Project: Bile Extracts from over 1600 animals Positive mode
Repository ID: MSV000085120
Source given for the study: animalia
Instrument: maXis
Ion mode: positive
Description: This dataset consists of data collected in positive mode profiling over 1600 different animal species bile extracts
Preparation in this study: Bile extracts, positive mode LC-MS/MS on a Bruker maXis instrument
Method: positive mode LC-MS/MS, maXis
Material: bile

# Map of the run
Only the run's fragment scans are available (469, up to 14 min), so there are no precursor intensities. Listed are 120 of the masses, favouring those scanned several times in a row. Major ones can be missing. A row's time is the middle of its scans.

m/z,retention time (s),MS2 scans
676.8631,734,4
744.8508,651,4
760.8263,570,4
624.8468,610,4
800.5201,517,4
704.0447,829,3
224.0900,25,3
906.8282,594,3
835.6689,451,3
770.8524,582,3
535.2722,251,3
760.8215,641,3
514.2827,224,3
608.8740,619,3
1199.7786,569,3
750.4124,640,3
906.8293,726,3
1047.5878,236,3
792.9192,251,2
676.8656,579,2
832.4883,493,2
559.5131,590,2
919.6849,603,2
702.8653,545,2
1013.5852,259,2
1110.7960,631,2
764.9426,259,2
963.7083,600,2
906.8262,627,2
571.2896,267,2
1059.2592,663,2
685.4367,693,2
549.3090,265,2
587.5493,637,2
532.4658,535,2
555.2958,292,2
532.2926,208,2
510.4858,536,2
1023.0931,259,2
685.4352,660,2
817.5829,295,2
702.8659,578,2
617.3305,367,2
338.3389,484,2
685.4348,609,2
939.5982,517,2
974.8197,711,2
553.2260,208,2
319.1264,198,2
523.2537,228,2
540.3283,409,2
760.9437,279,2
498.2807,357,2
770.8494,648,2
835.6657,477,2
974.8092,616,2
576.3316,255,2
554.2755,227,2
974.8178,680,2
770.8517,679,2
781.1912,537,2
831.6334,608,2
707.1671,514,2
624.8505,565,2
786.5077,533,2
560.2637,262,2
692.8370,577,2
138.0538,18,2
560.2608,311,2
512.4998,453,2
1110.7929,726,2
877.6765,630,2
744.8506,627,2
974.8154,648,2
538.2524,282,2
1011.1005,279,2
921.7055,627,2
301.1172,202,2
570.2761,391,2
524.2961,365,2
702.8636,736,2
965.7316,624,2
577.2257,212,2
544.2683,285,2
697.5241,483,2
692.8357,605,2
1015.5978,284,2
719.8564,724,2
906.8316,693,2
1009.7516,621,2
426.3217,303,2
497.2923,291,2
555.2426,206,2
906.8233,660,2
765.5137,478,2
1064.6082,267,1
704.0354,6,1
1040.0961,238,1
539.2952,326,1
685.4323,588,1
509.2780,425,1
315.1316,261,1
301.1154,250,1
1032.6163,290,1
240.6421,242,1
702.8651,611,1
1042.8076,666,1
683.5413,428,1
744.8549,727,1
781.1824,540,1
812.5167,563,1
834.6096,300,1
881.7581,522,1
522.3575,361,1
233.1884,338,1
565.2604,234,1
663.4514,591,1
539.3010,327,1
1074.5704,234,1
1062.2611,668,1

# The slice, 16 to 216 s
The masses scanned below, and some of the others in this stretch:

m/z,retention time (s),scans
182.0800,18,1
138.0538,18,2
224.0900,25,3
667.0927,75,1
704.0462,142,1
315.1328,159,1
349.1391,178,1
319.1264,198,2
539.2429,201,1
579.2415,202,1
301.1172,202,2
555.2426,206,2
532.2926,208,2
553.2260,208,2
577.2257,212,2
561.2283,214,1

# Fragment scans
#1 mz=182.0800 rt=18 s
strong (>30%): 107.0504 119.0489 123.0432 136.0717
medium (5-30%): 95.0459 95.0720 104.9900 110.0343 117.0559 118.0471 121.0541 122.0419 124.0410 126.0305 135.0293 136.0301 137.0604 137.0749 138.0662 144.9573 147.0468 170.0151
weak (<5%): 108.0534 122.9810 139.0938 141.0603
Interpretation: Ion formula C9H12NO3+; adduct and structure open. A better scan would help confirm this.
Peak assignments:
119.0489: C8H7O+
123.0432: C7H7O2+
137.0604: C8H9O2+

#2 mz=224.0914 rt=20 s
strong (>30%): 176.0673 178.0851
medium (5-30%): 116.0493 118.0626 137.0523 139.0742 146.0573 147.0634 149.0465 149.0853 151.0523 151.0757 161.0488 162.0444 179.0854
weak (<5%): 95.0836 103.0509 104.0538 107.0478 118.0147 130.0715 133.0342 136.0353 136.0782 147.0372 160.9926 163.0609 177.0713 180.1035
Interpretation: [M+H]+ of C11H13NO4; best candidate, uncertain: 2-(carboxymethylamino)-3-phenylpropanoic acid, O=C(O)CNC(Cc1ccccc1)C(=O)O. A better scan would help confirm this.
Peak assignments:
116.0493: C8H6N+
139.0742: C8H11O2+
151.0757: C9H11O2+
178.0851: C10H12NO2+
Candidates for C11H13NO4 [M+H]+, with the chance of each:
0.53 2-(carboxymethylamino)-3-phenylpropanoic acid, O=C(O)CNC(Cc1ccccc1)C(=O)O
0.47 something else

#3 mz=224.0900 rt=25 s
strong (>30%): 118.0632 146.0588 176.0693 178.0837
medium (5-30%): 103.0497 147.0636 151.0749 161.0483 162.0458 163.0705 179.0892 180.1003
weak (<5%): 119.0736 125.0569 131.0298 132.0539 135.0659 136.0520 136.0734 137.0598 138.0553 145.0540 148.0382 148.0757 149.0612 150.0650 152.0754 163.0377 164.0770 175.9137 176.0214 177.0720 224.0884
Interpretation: C11H14NO4+; most likely C11H13NO4 as [M+H]+. No structure assigned.
Peak assignments:
137.0598: C8H9O2+
146.0588: C9H8NO+
151.0749: C9H11O2+
176.0693: C10H10NO2+
180.1003: C10H14NO2+
Candidates for C11H13NO4 [M+H]+, with the chance of each:
0.11 COc1cc2c(cc1O)CNC(C(=O)O)C2
0.08 COc1cc2c(cc1O)CC(C(=O)O)NC2 (in silico)
0.06 COc1ccc2c(c1O)CCNC2C(=O)O
0.04 COc1cc(O)c2c(c1)CNC(C(=O)O)C2
0.71 something else

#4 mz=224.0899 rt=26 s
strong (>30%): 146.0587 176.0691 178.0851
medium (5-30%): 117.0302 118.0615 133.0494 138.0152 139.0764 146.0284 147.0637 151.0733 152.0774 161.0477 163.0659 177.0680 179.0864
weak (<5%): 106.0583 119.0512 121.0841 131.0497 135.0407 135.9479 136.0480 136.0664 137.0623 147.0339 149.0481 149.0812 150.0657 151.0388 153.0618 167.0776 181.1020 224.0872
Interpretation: C11H14NO4+; most likely C11H13NO4 as [M+H]+. No structure assigned.
Peak assignments:
133.0494: C5H9O4+
139.0764: C8H11O2+
146.0587: C9H8NO+
176.0691: C10H10NO2+
178.0851: C10H12NO2+
Candidates for C11H13NO4 [M+H]+, with the chance of each:
0.11 COc1cc2c(cc1O)CNC(C(=O)O)C2
0.08 COc1cc2c(cc1O)CC(C(=O)O)NC2 (in silico)
0.06 COc1ccc2c(c1O)CCNC2C(=O)O
0.04 COc1cc(O)c2c(c1)CNC(C(=O)O)C2
0.71 something else

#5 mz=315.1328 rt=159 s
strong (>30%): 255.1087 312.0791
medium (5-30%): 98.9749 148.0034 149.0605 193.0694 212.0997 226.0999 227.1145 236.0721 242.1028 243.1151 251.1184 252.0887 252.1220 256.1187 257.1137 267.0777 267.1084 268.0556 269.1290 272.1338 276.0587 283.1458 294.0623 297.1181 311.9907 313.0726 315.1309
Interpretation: C17H19N2O4+; most likely C17H18N2O4 as [M+H]+. No structure assigned. Some main peaks are unassigned, so the spectrum may be mixed.

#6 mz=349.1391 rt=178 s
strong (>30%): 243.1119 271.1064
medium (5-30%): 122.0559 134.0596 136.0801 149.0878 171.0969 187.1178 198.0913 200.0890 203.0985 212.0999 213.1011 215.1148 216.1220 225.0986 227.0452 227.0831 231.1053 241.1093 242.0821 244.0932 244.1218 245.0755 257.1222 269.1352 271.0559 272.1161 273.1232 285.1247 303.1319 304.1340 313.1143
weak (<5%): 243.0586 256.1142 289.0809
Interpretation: Tentative composition C17H21N2O6+.
Peak assignments:
134.0596: C8H8NO+
198.0913: C13H12NO+
213.1011: C13H13N2O+
227.0831: C13H11N2O2+
242.0821: C14H12NO3+
243.1119: C14H15N2O2+
245.0755: C9H13N2O6+
271.1064: C15H15N2O3+
273.1232: C15H17N2O3+
285.1247: C16H17N2O3+
289.0809: C14H13N2O5+
303.1319: C16H19N2O4+

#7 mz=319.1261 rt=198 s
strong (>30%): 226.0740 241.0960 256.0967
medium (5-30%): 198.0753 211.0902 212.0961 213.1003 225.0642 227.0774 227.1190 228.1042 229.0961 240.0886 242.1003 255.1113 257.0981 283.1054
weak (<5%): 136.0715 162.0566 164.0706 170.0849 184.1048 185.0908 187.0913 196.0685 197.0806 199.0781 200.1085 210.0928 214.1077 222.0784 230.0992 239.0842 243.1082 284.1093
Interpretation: C16H19N2O5+; most likely C16H18N2O5 as [M+H]+. No structure assigned.
Peak assignments:
164.0706: C9H10NO2+
198.0753: C9H12NO4+
213.1003: C13H13N2O+
214.1077: C10H16NO4+
225.0642: C13H9N2O2+
227.1190: C14H15N2O+
229.0961: C13H13N2O2+
241.0960: C14H13N2O2+
255.1113: C15H15N2O2+
256.0967: C15H14NO3+
283.1054: C16H15N2O3+
Candidates for C16H18N2O5 [M+H]+, with the chance of each:
0.10 C=CC1=C(C)C(O)(C=C2NC(=O)C(CCC(=O)O)=C2C)NC1=O
0.08 C=CC1=C(C)C(=O)NC1(O)C=C1NC(=O)C(CCC(=O)O)=C1C
0.05 C=CC1=C(C)C(=O)NC1=CC1(O)NC(=O)C(CCC(=O)O)=C1C
0.77 something else

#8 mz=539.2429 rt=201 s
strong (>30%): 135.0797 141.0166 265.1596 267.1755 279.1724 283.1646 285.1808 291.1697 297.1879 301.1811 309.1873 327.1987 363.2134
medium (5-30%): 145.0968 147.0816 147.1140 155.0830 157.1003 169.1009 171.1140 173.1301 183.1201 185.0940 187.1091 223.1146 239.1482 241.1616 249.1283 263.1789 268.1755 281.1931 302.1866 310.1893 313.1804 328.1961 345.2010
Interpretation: Neutral losses: C6H8O6 to 363.2134. Fragments with one fitting formula: 169.1009 C13H13+.

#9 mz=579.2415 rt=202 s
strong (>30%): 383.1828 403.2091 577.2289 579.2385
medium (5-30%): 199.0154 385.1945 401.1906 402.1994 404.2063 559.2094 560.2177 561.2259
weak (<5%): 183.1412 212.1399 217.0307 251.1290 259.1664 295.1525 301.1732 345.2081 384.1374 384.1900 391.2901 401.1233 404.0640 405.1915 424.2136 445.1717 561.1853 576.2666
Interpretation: Tentative composition C27H40NaO12+.
Peak assignments:
217.0307: C6H10NaO7+
345.2081: C21H29O4+
383.1828: C21H28NaO5+
385.1945: C21H30NaO5+
401.1233: C19H22NaO8+
401.1906: C21H30NaO6+
403.2091: C21H32NaO6+
405.1915: C22H29O7+
445.1717: C20H29O11+
561.2259: C27H38NaO11+
579.2385: precursor

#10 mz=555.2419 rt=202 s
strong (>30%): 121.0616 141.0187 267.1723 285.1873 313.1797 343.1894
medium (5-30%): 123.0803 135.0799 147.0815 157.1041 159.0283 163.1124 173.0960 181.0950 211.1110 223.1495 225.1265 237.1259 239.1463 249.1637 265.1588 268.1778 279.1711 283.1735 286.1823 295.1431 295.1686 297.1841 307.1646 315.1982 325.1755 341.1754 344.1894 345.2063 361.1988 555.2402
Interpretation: C27H39O12+; most likely C27H38O12 as [M+H]+. No structure assigned.
Peak assignments:
123.0803: C8H11O+
135.0799: C9H11O+
141.0187: C6H5O4+
147.0815: C10H11O+
159.0283: C6H7O5+
163.1124: C11H15O+
173.0960: C12H13O+
211.1110: C15H15O+
223.1495: C17H19+
225.1265: C16H17O+
237.1259: C17H17O+
249.1637: C19H21+
265.1588: C19H21O+
267.1723: C19H23O+
283.1735: C12H27O7+
295.1686: C20H23O2+
297.1841: C20H25O2+
313.1797: C20H25O3+
341.1754: C21H25O4+
343.1894: C21H27O4+
345.2063: C21H29O4+
361.1988: C21H29O5+
555.2402: precursor

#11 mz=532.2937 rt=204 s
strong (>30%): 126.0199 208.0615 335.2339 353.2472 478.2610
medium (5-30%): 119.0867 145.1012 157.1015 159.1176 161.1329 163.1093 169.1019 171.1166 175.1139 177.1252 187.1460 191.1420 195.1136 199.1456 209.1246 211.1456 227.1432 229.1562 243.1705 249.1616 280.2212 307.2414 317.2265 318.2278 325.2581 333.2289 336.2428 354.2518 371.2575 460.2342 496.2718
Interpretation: C26H46NO8S+; most likely C26H45NO8S as [M+H]+. No structure assigned.
Peak assignments:
119.0867: C9H11+
145.1012: C11H13+
157.1015: C12H13+
159.1176: C12H15+
161.1329: C12H17+
169.1019: C13H13+
171.1166: C13H15+
175.1139: C9H19OS+
191.1420: C13H19O+
208.0615: C10H10NO4+
227.1432: C16H19O+
249.1616: C19H21+
307.2414: C23H31+
318.2278: C16H32NO5+
325.2581: C20H37OS+
335.2339: C24H31O+
371.2575: C24H35O3+
460.2342: C22H38NO7S+
478.2610: C26H40NO5S+
496.2718: C26H42NO6S+
Candidates for C26H45NO8S [M+H]+, with the chance of each:
0.10 CC(CCC(=O)NCCS(=O)(=O)O)C1CCC2C3C(O)C(O)C4CC(O)C(O)CC4(C)C3CCC12C (in silico)
0.08 CC(CCC(=O)NCCS(=O)(=O)O)C1CCC2(O)C3C(O)CC4CC(O)CC(O)C4(C)C3CCC12C
0.03 CC(CCC(=O)NCCS(=O)(=O)O)C1CCC2C3C(O)CC4C(O)C(O)CCC4(C)C3CC(O)C12C
0.79 something else

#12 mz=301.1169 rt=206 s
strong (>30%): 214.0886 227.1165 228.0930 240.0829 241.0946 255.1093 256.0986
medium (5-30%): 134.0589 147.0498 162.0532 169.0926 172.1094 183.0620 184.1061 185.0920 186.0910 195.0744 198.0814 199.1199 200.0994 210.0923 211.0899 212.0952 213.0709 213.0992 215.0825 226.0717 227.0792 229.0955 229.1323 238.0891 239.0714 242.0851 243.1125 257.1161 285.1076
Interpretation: Appears at about the same time as scan 7, and together they fit one molecule, C16H18N2O5, as [M+H]+ there and [M+H-H2O]+ here. The ion is then C16H17N2O4+.

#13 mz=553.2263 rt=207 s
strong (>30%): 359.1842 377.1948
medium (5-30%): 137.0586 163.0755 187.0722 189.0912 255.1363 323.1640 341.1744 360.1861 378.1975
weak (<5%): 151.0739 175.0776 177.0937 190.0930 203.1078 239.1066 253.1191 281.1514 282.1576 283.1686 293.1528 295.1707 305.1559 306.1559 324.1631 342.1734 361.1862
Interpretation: Tentative composition C27H37O12+.
Peak assignments:
137.0586: C8H9O2+
151.0739: C9H11O2+
163.0755: C10H11O2+
189.0912: C12H13O2+
239.1066: C16H15O2+
255.1363: C17H19O2+
281.1514: C19H21O2+
323.1640: C21H23O3+
341.1744: C21H25O4+
359.1842: C21H27O5+
377.1948: C21H29O6+
Candidates for C27H36O12 [M+H]+, with the chance of each:
0.40 CC12C=C(OC3OC(C(=O)O)C(O)C(O)C3O)C(=O)C=C1CCC1C2C(O)CC2(C)C1CCC2(O)C(=O)CO
0.60 something else

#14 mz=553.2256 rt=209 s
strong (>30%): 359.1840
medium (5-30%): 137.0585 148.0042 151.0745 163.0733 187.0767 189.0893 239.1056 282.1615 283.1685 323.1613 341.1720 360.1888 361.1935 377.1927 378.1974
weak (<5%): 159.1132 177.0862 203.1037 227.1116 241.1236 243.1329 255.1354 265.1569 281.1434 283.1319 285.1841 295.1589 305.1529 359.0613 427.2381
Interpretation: Tentative composition C27H37O12+.
Peak assignments:
137.0585: C8H9O2+
151.0745: C9H11O2+
187.0767: C12H11O2+
189.0893: C12H13O2+
239.1056: C16H15O2+
255.1354: C17H19O2+
283.1685: C19H23O2+
323.1613: C21H23O3+
341.1720: C21H25O4+
359.1840: C21H27O5+
377.1927: C21H29O6+
Candidates for C27H36O12 [M+H]+, with the chance of each:
0.40 CC12C=C(OC3OC(C(=O)O)C(O)C(O)C3O)C(=O)C=C1CCC1C2C(O)CC2(C)C1CCC2(O)C(=O)CO
0.60 something else

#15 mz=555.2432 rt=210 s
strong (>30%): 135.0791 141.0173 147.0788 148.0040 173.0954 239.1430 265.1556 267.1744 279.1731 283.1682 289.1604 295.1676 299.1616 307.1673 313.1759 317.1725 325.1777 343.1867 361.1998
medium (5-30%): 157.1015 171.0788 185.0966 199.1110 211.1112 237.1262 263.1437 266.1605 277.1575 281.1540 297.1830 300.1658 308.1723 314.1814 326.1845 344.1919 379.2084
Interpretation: C27H39O12+; most likely C27H38O12 as [M+H]+. No structure assigned.
Peak assignments:
135.0791: C9H11O+
141.0173: C6H5O4+
147.0788: C10H11O+
157.1015: C12H13+
171.0788: C12H11O+
173.0954: C12H13O+
185.0966: C13H13O+
199.1110: C14H15O+
211.1112: C15H15O+
237.1262: C17H17O+
239.1430: C17H19O+
263.1437: C19H19O+
267.1744: C19H23O+
277.1575: C20H21O+
279.1731: C20H23O+
281.1540: C19H21O2+
283.1682: C19H23O2+
289.1604: C21H21O+
295.1676: C20H23O2+
297.1830: C20H25O2+
299.1616: C19H23O3+
317.1725: C19H25O4+
325.1777: C21H25O3+
361.1998: C21H29O5+
379.2084: C21H31O6+
Candidates for C27H38O12 [M+H]+, with the chance of each:
0.14 CC12CCC(=O)C=C1C(O)CC1C2C(O)CC2(C)C1CCC2(O)C(=O)COC1OC(C(=O)O)C(O)C(O)C1O (in silico)
0.04 CC12C(=CC(=O)CC1OC(=O)C1OC(O)C(O)C(O)C1O)CCC1C2C(O)CC2(C)C1CCC2(O)C(=O)CO
0.82 something else

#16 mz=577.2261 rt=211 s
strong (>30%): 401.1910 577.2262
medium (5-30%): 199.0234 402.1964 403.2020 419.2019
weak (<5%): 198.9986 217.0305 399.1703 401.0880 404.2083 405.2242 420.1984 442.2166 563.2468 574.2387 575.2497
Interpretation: Tentative composition C27H38NaO12+.
Peak assignments:
199.0234: C8H7O6+
217.0305: C6H10NaO7+
401.1910: C21H30NaO6+
419.2019: C21H32NaO7+
577.2262: precursor

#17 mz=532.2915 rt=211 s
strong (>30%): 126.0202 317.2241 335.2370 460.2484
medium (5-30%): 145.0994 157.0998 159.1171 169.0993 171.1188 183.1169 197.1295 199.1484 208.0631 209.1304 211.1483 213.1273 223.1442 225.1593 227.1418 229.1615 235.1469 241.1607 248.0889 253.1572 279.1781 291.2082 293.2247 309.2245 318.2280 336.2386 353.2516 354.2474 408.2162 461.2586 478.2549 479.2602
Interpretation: C26H46NO8S+; most likely C26H45NO8S as [M+H]+. No structure assigned.
Peak assignments:
157.0998: C12H13+
159.1171: C12H15+
171.1188: C10H19S+
183.1169: C14H15+
199.1484: C15H19+
208.0631: C7H14NO4S+
209.1304: C16H17+
211.1483: C16H19+
213.1273: C15H17O+
227.1418: C16H19O+
229.1615: C13H25OS+
235.1469: C18H19+
241.1607: C14H25OS+
253.1572: C18H21O+
291.2082: C22H27+
317.2241: C24H29+
Candidates for C26H45NO8S [M+H]+, with the chance of each:
0.04 CC(CCC(=O)NCCS(=O)(=O)O)C1CCC2(O)C3C(O)CC4CC(O)CC(O)C4(C)C3CCC12C
0.03 CC(CCC(=O)NCCS(=O)(=O)O)C1CCC2C3C(O)C(O)C4CC(O)CCC4(C)C3CC(O)C12C (in silico)
0.03 CC(CCC(=O)NCCS(=O)(=O)O)C1CCC2C3C(O)CC4CC(O)CC(O)C4(C)C3CC(O)C12C (in silico)
0.90 something else

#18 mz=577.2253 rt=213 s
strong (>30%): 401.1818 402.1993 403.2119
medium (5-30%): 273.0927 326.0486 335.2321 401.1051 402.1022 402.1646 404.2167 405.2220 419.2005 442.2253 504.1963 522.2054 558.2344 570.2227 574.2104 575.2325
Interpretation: C27H38NaO12+; most likely C27H38O12 as [M+Na]+. No structure assigned. This ion alone may not settle the call.
Peak assignments:
335.2321: C22H32NaO+
401.1818: C19H29O9+
405.2220: C21H34NaO6+
419.2005: C21H32NaO7+

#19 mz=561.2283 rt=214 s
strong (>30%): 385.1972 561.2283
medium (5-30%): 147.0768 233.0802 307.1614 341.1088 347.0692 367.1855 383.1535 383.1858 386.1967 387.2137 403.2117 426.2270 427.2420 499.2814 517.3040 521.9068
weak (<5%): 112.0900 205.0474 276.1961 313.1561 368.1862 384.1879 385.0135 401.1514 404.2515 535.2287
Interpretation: C27H38NaO11+; most likely C27H38O11 as [M+Na]+. No structure assigned. This ion alone may not settle the call.
Peak assignments:
147.0768: C8H12NaO+
233.0802: C13H13O4+
341.1088: C12H21O11+
367.1855: C21H28NaO4+
383.1858: C23H27O5+
385.1972: C21H30NaO5+
427.2420: C24H36NaO5+
561.2283: precursor

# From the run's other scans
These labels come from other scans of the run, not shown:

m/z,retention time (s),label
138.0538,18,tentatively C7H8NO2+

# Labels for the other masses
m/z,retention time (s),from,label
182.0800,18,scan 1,probably C9H12NO3+
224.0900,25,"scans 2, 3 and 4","tentatively 2-(carboxymethylamino)-3-phenylpropanoic acid, C11H13NO4 [M+H]+"
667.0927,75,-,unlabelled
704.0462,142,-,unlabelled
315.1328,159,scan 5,probably C17H18N2O4 [M+H]+ (the spectrum may be mixed)
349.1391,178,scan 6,tentatively C17H21N2O6+
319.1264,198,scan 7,probably C16H18N2O5 [M+H]+
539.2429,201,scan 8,unlabelled
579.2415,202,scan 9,tentatively C27H40NaO12+
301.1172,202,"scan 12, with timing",probably [M+H-H2O]+ of the molecule that gives 319.1264 (C16H18N2O5)
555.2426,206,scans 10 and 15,probably C27H38O12 [M+H]+
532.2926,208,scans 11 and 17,probably C26H45NO8S [M+H]+
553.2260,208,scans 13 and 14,tentatively C27H37O12+
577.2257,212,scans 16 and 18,probably C27H38O12 [M+Na]+
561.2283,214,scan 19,probably C27H38O11 [M+Na]+

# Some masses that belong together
- At 198 s, 2 masses probably come from one molecule, C16H18N2O5: 319.1264 [M+H]+ and 301.1172 [M+H-H2O]+.